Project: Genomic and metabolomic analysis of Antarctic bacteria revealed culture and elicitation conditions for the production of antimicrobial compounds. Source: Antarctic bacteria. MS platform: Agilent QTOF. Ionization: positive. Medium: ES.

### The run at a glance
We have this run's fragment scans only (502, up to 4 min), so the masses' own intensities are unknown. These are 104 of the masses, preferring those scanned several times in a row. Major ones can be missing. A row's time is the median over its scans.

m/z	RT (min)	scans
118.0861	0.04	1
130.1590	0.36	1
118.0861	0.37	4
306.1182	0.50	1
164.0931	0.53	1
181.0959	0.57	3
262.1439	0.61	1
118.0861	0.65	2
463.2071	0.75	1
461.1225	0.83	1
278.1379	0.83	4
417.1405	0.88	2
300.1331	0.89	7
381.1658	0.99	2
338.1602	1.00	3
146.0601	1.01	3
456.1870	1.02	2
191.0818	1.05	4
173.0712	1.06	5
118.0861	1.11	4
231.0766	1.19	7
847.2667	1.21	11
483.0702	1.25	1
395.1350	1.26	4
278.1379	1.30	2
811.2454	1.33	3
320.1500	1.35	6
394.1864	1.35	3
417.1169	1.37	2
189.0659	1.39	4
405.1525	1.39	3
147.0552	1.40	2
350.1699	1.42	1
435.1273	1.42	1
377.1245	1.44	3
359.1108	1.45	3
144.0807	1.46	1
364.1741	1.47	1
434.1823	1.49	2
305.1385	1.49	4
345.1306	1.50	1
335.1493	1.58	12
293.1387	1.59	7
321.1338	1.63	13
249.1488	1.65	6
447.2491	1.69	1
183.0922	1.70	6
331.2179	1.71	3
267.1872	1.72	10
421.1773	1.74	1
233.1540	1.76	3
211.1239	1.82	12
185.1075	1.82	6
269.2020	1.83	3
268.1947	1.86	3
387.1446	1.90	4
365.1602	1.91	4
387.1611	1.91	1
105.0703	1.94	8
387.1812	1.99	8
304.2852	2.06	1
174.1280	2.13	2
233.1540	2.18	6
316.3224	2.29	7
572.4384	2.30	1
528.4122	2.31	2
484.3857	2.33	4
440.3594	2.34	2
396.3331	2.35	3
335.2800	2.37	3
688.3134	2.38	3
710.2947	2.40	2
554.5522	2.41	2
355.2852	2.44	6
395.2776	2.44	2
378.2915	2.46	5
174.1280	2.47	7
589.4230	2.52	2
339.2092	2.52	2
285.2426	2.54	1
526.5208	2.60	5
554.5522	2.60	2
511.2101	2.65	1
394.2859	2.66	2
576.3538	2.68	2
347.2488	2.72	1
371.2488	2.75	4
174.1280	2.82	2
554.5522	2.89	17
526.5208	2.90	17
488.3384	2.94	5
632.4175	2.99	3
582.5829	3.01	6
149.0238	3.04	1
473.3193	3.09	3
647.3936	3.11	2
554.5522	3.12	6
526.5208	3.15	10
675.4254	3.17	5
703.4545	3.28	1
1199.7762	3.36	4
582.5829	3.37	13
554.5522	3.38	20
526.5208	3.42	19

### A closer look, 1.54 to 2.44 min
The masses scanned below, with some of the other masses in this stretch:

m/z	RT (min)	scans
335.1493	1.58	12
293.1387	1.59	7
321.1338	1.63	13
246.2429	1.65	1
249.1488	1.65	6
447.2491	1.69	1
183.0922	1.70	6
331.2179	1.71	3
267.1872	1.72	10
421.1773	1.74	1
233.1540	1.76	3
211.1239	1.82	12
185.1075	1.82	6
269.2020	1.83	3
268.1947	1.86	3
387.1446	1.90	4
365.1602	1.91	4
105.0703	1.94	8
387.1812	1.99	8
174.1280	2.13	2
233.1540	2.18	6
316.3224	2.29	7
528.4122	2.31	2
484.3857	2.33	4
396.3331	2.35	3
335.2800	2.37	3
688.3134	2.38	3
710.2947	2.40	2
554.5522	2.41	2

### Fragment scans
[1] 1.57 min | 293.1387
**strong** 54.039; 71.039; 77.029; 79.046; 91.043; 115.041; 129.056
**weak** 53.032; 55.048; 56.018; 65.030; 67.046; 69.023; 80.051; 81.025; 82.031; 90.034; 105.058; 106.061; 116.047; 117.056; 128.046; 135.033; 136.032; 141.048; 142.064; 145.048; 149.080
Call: Best ion formula, uncertain: C16H21O5+. This scan alone may not settle the call. Some main peaks are unassigned, so the spectrum may be mixed.

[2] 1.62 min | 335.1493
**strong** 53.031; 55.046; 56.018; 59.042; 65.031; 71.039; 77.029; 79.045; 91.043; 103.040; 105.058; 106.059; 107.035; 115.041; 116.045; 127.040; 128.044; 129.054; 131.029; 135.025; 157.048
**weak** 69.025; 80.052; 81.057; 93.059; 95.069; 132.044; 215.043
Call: Best ion formula, uncertain: C18H23O6+. This scan alone may not settle the call. Some main peaks are unassigned, so the spectrum may be mixed.

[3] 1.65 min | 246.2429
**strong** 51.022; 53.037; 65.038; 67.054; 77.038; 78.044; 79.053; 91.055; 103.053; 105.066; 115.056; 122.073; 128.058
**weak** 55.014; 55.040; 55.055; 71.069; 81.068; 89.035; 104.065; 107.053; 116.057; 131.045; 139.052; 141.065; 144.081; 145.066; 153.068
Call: Best ion formula, uncertain: C14H32NO2+. This scan alone may not settle the call.

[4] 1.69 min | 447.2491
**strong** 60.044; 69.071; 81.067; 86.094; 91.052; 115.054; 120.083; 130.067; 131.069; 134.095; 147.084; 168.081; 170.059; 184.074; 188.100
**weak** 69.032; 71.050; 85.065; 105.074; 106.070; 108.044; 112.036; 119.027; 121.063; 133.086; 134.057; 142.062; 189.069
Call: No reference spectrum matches. Ranked ion formulas (unconfirmed): C21H39N2O6S+ 0.08. By mass alone: 115.054 C9H7+, 69.071 C5H9+, 60.044 C2H6NO+.

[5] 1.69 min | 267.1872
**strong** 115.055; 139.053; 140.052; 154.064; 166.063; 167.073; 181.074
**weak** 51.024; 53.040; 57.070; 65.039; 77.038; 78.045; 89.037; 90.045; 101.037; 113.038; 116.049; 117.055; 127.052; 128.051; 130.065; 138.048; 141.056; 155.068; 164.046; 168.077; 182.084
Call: Probably not a sample metabolite as such: calcium adduct ion, CaC14H29NO+. Estimated probability 0.55.

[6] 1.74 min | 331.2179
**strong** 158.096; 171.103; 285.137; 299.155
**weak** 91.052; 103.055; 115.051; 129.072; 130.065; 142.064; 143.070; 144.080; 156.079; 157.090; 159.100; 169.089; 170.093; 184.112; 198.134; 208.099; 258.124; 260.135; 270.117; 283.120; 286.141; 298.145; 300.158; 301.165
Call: Tentatively CN1C(=CC2=[N+](C)c3ccccc3C2(C)C)C(C)(C)c2ccccc21 (C23H27N2, [M]+). Some main peaks are unassigned, so the spectrum may be mixed.

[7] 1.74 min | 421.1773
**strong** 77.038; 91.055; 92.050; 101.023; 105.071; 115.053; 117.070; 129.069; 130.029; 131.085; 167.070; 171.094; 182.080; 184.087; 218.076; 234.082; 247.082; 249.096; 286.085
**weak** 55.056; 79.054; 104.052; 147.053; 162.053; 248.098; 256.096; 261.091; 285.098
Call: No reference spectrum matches. Ranked ion formulas (unconfirmed): C21H29N2O5S+ 0.15. By mass alone: 117.070 C9H9+, 92.050 C6H6N+.

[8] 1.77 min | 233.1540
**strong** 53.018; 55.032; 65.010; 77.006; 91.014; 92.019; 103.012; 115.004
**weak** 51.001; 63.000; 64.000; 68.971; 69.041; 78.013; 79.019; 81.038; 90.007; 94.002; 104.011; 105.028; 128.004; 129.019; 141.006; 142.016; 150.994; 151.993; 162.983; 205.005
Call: Best ion formula, uncertain: C15H21O2+. This scan alone may not settle the call. Some main peaks are unassigned, so the spectrum may be mixed.

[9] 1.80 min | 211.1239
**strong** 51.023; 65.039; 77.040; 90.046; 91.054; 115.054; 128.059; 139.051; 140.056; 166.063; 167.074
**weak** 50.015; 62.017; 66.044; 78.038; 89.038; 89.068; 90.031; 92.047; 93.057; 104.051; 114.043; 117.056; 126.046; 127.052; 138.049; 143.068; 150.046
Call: Ion C14H15N2+, likely [M+H]+ of C14H14N2; structure open. Estimated probability 0.87.
Chance of each structure for C14H14N2 [M+H]+: N,N-diphenylaziridin-1-amine, c1ccc(N(c2ccccc2)N2CC2)cc1 (0.07); 2-ethenyl-1,1-diphenylhydrazine, C=CNN(c1ccccc1)c1ccccc1 (0.05); something else (0.88)
Peak assignments: 166.063: C12H8N+; 115.054: C9H7+; 91.054: C7H7+; 89.038: C7H5+; 77.040: C6H5+; 65.039: C5H5+; 51.023: C4H3+

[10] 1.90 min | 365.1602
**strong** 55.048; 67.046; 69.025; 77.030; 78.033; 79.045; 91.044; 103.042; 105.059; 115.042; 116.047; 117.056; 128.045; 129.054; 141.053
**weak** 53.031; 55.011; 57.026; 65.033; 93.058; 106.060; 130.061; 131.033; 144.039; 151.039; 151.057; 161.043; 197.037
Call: Best ion formula, uncertain: C19H25O7+. This scan alone may not settle the call. Some main peaks are unassigned, so the spectrum may be mixed.

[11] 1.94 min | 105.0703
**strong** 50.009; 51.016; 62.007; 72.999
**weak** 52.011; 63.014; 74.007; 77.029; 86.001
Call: Composition C8H9+; not identified further. Some main peaks are unassigned, so the spectrum may be mixed.

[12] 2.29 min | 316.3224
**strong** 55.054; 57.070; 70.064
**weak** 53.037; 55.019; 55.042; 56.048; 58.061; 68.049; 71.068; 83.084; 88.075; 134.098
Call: Tentatively 2-[2-hydroxyethyl(pentadecyl)amino]ethanol, CCCCCCCCCCCCCCCN(CCO)CCO or a related isomer (C19H41NO2, [M+H]+). Estimated probability 0.55. Class: Organonitrogen compounds.
Peak assignments: 88.075: C4H10NO+; 83.084: C6H11+; 70.064: C4H8N+; 68.049: C4H6N+; 57.070: C4H9+; 56.048: C3H6N+; 55.054: C4H7+; 55.019: C3H3O+; 53.037: C4H5+

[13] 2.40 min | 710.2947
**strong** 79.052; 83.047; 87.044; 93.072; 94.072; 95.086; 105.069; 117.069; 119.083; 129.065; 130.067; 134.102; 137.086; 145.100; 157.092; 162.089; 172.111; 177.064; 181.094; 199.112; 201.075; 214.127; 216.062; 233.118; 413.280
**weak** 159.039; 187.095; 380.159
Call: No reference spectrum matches. No formula scored well. By mass alone: 95.086 C7H11+, 87.044 C4H7O2+.

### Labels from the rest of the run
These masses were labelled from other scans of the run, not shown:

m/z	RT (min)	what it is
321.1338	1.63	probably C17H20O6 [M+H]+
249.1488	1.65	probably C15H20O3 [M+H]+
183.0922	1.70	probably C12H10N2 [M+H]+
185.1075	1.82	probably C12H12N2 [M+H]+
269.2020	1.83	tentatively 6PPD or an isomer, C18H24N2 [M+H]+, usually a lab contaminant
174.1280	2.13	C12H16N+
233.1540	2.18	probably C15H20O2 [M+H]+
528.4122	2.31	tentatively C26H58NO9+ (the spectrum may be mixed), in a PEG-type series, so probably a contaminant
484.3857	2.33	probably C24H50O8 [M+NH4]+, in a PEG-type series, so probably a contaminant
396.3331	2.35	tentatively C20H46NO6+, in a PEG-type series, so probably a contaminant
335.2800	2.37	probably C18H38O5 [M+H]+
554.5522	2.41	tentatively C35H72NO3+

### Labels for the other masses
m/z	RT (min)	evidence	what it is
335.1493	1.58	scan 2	tentatively C18H23O6+ (the spectrum may be mixed)
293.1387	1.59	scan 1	tentatively C16H21O5+ (the spectrum may be mixed)
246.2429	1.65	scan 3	tentatively C14H32NO2+
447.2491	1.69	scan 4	no label
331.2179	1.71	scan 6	tentatively CN1C(=CC2=[N+](C)c3ccccc3C2(C)C)C(C)(C)c2ccccc21, C23H27N2 [M]+ (the spectrum may be mixed), usually a lab contaminant
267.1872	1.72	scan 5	probably a calcium adduct ion
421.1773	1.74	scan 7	no label
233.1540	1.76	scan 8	tentatively C15H21O2+ (the spectrum may be mixed)
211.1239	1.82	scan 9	probably C14H14N2 [M+H]+
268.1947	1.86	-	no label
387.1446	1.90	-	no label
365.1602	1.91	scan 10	tentatively C19H25O7+ (the spectrum may be mixed)
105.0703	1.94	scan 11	probably C8H9+ (the spectrum may be mixed)
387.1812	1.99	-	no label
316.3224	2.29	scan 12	tentatively 2-[2-hydroxyethyl(pentadecyl)amino]ethanol or an isomer, C19H41NO2 [M+H]+, usually a lab contaminant
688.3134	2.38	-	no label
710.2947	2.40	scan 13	no label